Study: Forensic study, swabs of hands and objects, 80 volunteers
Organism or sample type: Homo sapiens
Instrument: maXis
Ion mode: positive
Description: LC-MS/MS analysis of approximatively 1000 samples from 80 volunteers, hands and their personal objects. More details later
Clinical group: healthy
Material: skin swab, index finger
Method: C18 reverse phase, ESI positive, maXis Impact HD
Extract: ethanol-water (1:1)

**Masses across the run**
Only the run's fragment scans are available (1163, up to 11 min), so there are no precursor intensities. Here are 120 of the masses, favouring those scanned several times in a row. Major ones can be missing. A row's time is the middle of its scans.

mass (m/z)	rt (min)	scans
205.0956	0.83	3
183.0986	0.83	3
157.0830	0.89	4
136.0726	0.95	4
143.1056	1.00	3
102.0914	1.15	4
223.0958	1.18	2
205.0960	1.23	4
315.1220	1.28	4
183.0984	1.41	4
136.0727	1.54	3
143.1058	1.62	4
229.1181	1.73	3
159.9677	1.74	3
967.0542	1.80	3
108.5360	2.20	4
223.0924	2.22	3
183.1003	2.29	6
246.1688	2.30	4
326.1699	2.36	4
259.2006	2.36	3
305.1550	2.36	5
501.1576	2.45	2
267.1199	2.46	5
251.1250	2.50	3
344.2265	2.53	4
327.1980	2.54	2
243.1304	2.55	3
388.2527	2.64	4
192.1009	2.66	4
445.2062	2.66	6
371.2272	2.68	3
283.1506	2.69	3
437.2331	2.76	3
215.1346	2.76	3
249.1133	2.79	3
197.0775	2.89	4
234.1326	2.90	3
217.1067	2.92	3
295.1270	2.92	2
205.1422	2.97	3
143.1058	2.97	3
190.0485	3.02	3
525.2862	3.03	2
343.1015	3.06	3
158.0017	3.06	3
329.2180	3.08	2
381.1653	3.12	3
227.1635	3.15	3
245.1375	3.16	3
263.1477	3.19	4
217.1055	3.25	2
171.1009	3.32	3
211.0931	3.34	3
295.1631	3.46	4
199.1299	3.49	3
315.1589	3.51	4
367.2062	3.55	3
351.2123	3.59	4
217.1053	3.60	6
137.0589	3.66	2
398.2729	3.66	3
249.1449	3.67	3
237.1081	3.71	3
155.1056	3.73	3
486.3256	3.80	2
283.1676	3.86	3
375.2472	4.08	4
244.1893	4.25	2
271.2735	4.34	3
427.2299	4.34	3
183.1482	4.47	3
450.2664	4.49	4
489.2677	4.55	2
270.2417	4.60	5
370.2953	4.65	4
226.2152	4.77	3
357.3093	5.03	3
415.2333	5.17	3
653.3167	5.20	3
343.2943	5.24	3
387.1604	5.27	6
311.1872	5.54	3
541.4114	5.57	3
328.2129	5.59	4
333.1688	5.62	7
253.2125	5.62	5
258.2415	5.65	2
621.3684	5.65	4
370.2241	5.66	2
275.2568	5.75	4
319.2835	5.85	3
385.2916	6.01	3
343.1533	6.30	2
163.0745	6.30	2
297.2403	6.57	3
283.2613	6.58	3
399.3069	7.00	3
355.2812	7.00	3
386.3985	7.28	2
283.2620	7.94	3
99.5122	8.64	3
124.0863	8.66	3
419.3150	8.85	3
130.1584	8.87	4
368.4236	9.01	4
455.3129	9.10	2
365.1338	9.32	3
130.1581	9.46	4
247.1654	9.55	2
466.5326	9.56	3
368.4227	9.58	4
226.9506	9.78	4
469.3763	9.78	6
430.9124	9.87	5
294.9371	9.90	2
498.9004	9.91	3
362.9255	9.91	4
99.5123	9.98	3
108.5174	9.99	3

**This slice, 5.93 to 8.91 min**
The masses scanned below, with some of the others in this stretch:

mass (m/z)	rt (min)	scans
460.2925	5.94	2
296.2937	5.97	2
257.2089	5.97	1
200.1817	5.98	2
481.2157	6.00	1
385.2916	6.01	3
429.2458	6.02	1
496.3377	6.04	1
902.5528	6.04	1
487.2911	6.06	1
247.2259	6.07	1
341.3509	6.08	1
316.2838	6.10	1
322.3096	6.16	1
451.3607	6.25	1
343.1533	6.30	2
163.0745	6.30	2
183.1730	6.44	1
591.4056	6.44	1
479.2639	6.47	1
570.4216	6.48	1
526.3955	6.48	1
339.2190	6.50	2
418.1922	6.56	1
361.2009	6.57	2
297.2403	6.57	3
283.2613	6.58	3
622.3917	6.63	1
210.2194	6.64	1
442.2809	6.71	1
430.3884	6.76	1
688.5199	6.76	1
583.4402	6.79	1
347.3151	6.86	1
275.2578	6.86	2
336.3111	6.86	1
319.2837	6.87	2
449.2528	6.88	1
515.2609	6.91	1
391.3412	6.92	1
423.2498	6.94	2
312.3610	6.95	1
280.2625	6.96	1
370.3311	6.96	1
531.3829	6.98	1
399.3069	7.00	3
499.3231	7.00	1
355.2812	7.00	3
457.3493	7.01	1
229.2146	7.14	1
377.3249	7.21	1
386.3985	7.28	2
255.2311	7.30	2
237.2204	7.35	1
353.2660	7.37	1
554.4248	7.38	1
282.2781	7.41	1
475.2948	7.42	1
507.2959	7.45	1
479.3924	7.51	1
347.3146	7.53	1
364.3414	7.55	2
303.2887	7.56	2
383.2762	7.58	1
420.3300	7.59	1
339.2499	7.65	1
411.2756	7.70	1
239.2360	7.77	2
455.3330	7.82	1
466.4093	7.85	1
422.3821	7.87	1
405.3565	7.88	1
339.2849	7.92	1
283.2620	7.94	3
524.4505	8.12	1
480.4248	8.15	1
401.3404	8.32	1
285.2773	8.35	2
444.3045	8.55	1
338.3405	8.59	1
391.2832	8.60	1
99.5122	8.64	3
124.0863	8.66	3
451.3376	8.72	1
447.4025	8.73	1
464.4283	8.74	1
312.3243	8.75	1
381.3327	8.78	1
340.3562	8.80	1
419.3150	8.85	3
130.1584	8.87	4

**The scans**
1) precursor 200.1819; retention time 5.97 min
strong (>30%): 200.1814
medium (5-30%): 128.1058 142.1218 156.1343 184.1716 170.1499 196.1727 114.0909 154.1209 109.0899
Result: Formula: undetermined. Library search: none.

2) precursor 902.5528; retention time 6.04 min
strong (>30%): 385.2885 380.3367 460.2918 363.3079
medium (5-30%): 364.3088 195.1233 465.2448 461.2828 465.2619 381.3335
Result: Tentative composition C40H88NO16S2+. Another ion of the same compound would help confirm this. Estimated probability 0.58.
Peak assignments:
  381.3335 C24H45O3+
  364.3088 C27H40+•
  195.1233 C8H19O5+

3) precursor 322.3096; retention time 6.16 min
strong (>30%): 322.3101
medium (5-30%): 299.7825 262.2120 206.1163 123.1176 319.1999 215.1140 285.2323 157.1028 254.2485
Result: Precursor loses C5H8 to 254.2485. Low-mass fragments fit 123.1176 C9H15+. Formula: undetermined. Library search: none.

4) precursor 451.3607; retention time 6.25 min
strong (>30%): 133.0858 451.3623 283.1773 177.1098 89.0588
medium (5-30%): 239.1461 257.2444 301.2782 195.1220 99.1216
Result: Ion formula C24H51O7+; adduct and structure open. This scan alone may not settle the call. Much of the strong signal is not assigned to this ion.

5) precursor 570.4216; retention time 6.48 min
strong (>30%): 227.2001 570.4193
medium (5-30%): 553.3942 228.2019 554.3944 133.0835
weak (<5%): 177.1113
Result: [M+NH4]+ of C28H56O10; probably CCCCCCCCCCCC(=O)OCCOCCOCCOCCOCCOCCOCCOCCO or a near isomer. Estimated probability 0.72.
Peak assignments:
  570.4193 C28H60NO10+ precursor
  553.3942 C28H57O10+
  227.2001 C14H27O2+
  177.1113 C8H17O4+

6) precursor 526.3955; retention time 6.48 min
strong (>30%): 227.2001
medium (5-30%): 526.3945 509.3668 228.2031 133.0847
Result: [M+NH4]+ of C26H52O9; probably CCCCCCCCCCCC(=O)OCCOCCOCCOCCOCCOCCOCCO or a near isomer. Estimated probability 0.72.
Peak assignments:
  526.3945 C26H56NO9+ precursor
  509.3668 C26H53O9+
  227.2001 C14H27O2+
  133.0847 C6H13O3+

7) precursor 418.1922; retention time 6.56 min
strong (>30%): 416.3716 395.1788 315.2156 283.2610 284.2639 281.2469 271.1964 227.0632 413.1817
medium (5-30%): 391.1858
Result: Formula: undetermined. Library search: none.

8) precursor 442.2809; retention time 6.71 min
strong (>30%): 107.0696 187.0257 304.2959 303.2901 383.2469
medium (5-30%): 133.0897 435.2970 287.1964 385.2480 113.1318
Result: Low-mass fragments fit 113.1318 C8H17+, 107.0696 C4H11O3+. Formula: undetermined. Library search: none.

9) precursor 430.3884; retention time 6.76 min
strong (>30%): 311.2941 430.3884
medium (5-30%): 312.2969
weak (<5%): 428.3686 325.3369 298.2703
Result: Tentative composition C25H52NO4+. This scan alone may not settle the call. Estimated probability 0.79.
Peak assignments:
  430.3884 C25H52NO4+ precursor
  311.2941 C20H39O2+

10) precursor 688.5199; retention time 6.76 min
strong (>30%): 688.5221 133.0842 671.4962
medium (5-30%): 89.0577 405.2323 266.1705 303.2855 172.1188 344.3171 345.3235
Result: Tentative composition C34H74NO12+.

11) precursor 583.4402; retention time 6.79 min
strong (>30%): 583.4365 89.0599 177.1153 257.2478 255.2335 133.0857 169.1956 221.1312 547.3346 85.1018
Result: Tentatively Polidocanol, CCCCCCCCCCCCOCCOCCOCCOCCOCCOCCOCCOCCOCCO or a related isomer (C30H62O10, [M+H]+).

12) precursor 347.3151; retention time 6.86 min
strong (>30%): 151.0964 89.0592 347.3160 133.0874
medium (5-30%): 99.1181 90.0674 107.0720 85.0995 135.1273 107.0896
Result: Likely formula C20H42O4 ([M+H]+, ion C20H43O4+).

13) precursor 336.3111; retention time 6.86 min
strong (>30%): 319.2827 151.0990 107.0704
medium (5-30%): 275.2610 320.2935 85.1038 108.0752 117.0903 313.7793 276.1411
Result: Tentative composition C18H42NO4+. Another ion of the same compound would help confirm this.

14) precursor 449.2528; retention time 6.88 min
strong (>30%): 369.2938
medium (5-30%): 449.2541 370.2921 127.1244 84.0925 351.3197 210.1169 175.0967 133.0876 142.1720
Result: Likely formula C20H42O7S ([M+Na]+, ion C20H42NaO7S+). Estimated probability 0.71.
Structure candidates for C20H42O7S [M+Na]+, most likely first:
  2-[2-(2-tetradecoxyethoxy)ethoxy]ethyl hydrogen sulfate, CCCCCCCCCCCCCCOCCOCCOCCOS(=O)(=O)O (0.38)
  1,1,1-triethoxytetradecan-2-yl hydrogen sulfate, CCCCCCCCCCCCC(OS(=O)(=O)O)C(OCC)(OCC)OCC (0.03)
  something else (0.59)
Peak assignments:
  449.2541 C20H42NaO7S+ precursor
  369.2938 C20H42NaO4+
  175.0967 C8H15O4+

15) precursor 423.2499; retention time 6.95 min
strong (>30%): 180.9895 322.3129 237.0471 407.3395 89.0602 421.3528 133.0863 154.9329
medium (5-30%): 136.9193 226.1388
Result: Tentative composition C20H40O7P+. Much of the strong signal is not assigned to this ion.

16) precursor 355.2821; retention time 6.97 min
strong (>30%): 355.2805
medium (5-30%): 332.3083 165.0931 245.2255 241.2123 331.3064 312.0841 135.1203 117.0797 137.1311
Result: Tentative composition C21H39O4+. This scan alone may not settle the call.

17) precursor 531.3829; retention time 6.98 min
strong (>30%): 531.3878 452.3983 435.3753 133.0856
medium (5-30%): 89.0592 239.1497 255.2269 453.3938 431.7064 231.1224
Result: Low-mass fragments fit 89.0592 C4H9O2+. Often a marker: 89.0592 (polyethylene glycol unit); isomers are possible. Formula: undetermined. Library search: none.

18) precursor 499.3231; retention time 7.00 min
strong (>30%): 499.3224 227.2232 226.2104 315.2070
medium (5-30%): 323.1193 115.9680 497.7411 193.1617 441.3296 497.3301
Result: Formula: undetermined. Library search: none.

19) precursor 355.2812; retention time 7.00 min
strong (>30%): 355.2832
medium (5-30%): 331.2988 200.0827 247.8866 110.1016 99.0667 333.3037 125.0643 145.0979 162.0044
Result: Tentative composition C21H39O4+. This scan alone may not settle the call. Much of the strong signal is not assigned to this ion.

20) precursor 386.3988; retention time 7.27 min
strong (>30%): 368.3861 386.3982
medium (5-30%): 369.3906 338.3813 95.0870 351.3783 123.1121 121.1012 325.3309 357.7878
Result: Tentative composition C24H52NO2+. Estimated probability 0.85.
Peak assignments:
  386.3982 C24H52NO2+ precursor
  368.3861 C24H50NO+
  121.1012 C9H13+

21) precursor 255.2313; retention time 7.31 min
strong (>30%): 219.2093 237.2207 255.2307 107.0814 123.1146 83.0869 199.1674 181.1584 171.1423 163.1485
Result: Ion formula C16H31O2+; adduct and structure open.

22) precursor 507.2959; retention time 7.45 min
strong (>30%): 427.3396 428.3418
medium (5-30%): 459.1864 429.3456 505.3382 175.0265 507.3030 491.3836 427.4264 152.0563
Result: Likely formula C23H48O8S ([M+Na]+, ion C23H48NaO8S+). Estimated probability 0.88. Likely class: Organic sulfuric acids and derivatives. Another ion of the same compound would help confirm this.
Peak assignments:
  427.3396 C23H48NaO5+

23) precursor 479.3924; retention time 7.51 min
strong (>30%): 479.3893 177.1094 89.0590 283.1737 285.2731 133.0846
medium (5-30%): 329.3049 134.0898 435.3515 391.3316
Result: Tentative composition C26H55O7+. Much of the strong signal is not assigned to this ion.

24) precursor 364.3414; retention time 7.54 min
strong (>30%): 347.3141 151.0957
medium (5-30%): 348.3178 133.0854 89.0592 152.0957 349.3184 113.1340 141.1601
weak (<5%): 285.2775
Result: Likely formula C20H42O4 ([M+NH4]+, ion C20H46NO4+). Estimated probability 0.95.
Structure candidates for C20H42O4 [M+NH4]+, most likely first:
  2-[2-(2-tetradecoxyethoxy)ethoxy]ethanol, CCCCCCCCCCCCCCOCCOCCOCCO (0.47)
  something else (0.53)
Peak assignments:
  347.3141 C20H43O4+
  285.2775 C18H37O2+
  151.0957 C6H15O4+

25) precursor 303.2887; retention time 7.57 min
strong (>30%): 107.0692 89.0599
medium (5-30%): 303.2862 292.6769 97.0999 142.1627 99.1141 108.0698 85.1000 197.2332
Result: Tentative composition C18H39O3+. This scan alone may not settle the call. Estimated probability 0.79.
Peak assignments:
  303.2862 C18H39O3+ precursor
  107.0692 C4H11O3+
  97.0999 C7H13+
  85.1000 C6H13+

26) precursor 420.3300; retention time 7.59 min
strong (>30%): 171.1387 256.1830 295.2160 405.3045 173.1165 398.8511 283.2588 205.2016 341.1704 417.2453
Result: Tentative composition C22H46NO6+. This scan alone may not settle the call. Much of the strong signal is not assigned to this ion.

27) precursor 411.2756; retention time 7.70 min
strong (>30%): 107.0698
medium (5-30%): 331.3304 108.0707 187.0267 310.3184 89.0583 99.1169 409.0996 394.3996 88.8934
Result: Low-mass fragments fit 107.0698 C4H11O3+, 99.1169 C7H15+, 89.0583 C4H9O2+. Formula: undetermined. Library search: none.

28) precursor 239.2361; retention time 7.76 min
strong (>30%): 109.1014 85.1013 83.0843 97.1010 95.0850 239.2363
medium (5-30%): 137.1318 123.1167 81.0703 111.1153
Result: Ion formula C16H31O+; adduct and structure open. Estimated probability 1.00.
Peak assignments:
  239.2363 C16H31O+ precursor
  137.1318 C10H17+
  123.1167 C9H15+
  111.1153 C8H15+
  109.1014 C8H13+
  97.1010 C7H13+
  95.0850 C7H11+
  85.1013 C6H13+
  83.0843 C6H11+
  81.0703 C6H9+

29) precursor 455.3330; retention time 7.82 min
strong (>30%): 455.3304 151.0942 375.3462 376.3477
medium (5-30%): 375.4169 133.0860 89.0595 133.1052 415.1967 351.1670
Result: Low-mass fragments fit 133.0860 C6H13O3+, 89.0595 C4H9O2+. Often a marker: 133.0860 (polyethylene glycol unit), 89.0595 (polyethylene glycol unit); isomers are possible. Formula: undetermined. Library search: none.

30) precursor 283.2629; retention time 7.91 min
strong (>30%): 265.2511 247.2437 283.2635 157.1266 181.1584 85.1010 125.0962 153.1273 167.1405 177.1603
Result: A weak lead: FA 18:1, C18H34O2, [M+H]+.

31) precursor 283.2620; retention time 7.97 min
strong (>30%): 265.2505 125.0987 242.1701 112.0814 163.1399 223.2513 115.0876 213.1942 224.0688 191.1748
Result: Ion formula C18H35O2+; adduct and structure open. Much of the strong signal is not assigned to this ion.

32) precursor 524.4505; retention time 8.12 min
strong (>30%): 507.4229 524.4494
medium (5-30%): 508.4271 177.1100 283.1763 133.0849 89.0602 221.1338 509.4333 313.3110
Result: Tentatively CCCCCCCCCCCCCCCCOCCOCCOCCOCCOCCOCCO or a related isomer (C28H58O7, [M+NH4]+). Estimated probability 0.51.
Peak assignments:
  524.4494 C28H62NO7+ precursor
  507.4229 C28H59O7+

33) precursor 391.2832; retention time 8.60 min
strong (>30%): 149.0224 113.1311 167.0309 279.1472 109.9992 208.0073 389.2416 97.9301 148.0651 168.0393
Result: Ion formula C24H39O4+; adduct and structure open. Much of the strong signal is not assigned to this ion.

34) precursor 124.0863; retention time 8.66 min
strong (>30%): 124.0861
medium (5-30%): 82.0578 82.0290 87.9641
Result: Likely formula C6H9N3 ([M+H]+, ion C6H10N3+).

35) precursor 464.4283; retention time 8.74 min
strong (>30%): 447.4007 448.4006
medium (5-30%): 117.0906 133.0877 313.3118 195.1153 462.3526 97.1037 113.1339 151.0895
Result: Tentative composition C26H58NO5+. This scan alone may not settle the call.

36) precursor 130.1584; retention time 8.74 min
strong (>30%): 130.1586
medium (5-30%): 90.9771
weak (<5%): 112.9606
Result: Tentative composition C8H20N+. This scan alone may not settle the call.

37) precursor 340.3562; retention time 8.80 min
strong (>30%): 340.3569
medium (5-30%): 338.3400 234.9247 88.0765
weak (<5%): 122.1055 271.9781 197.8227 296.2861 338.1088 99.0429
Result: Tentative composition C22H46NO+.

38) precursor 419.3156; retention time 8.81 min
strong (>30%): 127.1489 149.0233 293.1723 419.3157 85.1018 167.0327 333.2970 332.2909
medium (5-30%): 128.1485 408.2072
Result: Tentative composition C26H43O4+.

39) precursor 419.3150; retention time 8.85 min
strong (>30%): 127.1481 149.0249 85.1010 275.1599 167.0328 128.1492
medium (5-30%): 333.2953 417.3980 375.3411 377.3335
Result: Ion formula C26H43O4+; adduct and structure open. Much of the strong signal is not assigned to this ion.

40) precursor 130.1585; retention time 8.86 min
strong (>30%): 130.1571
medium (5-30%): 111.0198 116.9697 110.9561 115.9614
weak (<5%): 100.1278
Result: Tentative composition C8H20N+.

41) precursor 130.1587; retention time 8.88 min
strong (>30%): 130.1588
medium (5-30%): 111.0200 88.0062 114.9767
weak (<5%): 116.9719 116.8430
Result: Tentative composition C8H20N+.

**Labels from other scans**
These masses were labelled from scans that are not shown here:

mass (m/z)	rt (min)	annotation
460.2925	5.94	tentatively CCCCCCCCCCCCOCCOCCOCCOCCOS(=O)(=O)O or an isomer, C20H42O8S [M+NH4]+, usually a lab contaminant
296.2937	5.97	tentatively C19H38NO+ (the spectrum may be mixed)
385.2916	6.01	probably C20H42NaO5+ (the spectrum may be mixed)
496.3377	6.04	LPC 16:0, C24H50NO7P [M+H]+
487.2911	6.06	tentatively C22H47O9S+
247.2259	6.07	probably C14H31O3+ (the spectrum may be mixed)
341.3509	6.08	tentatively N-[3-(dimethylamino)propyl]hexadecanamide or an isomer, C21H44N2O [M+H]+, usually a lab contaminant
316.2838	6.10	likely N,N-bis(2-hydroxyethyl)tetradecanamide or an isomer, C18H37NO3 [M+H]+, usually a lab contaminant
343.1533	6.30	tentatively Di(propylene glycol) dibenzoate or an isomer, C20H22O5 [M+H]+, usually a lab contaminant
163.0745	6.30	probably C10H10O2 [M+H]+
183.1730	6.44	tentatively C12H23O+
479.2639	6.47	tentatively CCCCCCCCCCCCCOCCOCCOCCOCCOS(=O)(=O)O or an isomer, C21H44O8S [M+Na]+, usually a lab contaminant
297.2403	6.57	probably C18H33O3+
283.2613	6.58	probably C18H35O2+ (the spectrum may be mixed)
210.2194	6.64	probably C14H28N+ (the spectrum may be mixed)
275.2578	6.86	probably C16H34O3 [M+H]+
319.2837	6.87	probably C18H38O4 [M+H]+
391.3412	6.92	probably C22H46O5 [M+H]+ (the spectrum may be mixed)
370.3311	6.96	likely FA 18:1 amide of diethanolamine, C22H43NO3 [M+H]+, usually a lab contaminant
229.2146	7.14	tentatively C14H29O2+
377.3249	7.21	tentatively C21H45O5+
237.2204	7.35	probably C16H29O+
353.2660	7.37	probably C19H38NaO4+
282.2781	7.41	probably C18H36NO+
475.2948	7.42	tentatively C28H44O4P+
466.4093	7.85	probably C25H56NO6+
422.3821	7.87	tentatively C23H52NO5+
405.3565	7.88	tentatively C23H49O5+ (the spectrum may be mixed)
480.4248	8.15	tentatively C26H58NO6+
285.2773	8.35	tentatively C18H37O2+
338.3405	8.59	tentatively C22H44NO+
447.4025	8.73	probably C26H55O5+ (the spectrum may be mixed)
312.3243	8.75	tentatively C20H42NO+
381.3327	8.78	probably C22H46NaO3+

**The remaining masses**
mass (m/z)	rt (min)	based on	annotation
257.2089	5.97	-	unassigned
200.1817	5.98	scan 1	unassigned
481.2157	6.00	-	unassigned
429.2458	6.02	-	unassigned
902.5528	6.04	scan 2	tentatively C40H88NO16S2+
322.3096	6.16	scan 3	unassigned
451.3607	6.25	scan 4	probably C24H51O7+ (the spectrum may be mixed), in a PEG-type series, so probably a contaminant
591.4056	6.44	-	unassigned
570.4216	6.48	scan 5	likely CCCCCCCCCCCC(=O)OCCOCCOCCOCCOCCOCCOCCOCCO or an isomer, C28H56O10 [M+NH4]+, usually a lab contaminant
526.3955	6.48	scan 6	likely CCCCCCCCCCCC(=O)OCCOCCOCCOCCOCCOCCOCCO or an isomer, C26H52O9 [M+NH4]+, usually a lab contaminant
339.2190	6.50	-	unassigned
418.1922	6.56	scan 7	unassigned
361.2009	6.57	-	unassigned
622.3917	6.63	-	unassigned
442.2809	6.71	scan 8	unassigned
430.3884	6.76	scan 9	tentatively C25H52NO4+
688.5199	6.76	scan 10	tentatively C34H74NO12+
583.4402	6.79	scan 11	tentatively Polidocanol or an isomer, C30H62O10 [M+H]+, usually a lab contaminant
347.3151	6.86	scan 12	probably C20H42O4 [M+H]+
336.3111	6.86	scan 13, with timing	probably [M+NH4]+ of the molecule that gives 319.2837 (C18H38O4)
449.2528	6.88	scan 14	probably C20H42O7S [M+Na]+
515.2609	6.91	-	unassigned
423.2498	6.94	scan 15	tentatively C20H40O7P+ (the spectrum may be mixed)
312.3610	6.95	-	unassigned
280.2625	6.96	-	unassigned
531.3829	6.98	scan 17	unassigned
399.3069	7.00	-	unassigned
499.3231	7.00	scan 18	unassigned
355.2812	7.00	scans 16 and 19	tentatively C21H39O4+
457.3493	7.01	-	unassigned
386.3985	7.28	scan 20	tentatively C24H52NO2+
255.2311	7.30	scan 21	probably C16H31O2+
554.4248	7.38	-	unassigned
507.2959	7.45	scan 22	probably C23H48O8S [M+Na]+
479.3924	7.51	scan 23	tentatively C26H55O7+ (the spectrum may be mixed)
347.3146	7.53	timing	probably [M+H]+ of the molecule that gives 364.3414 (C20H42O4)
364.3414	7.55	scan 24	probably C20H42O4 [M+NH4]+
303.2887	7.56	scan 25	tentatively C18H39O3+
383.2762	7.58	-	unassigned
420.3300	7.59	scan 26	tentatively C22H46NO6+ (the spectrum may be mixed)
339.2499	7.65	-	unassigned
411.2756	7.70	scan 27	unassigned
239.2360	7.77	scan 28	C16H31O+
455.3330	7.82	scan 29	unassigned
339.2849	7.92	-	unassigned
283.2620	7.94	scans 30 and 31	tentatively FA 18:1, C18H34O2 [M+H]+
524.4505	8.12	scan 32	tentatively CCCCCCCCCCCCCCCCOCCOCCOCCOCCOCCOCCO or an isomer, C28H58O7 [M+NH4]+, usually a lab contaminant
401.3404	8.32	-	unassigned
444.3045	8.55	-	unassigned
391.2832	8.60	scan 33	probably C24H39O4+ (the spectrum may be mixed)
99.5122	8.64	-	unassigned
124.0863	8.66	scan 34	probably C6H9N3 [M+H]+
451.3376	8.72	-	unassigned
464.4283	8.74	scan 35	tentatively C26H58NO5+
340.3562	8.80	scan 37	tentatively C22H46NO+
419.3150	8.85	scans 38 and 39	tentatively C26H43O4+
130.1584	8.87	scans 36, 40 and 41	tentatively C8H20N+

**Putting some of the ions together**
- At 6.87 min, 2 masses probably come from one molecule, C18H38O4: 319.2837 [M+H]+ and 336.3111 [M+NH4]+.
- At 7.55 min, 2 masses probably come from one molecule, C20H42O4: 364.3414 [M+NH4]+ and 347.3146 [M+H]+.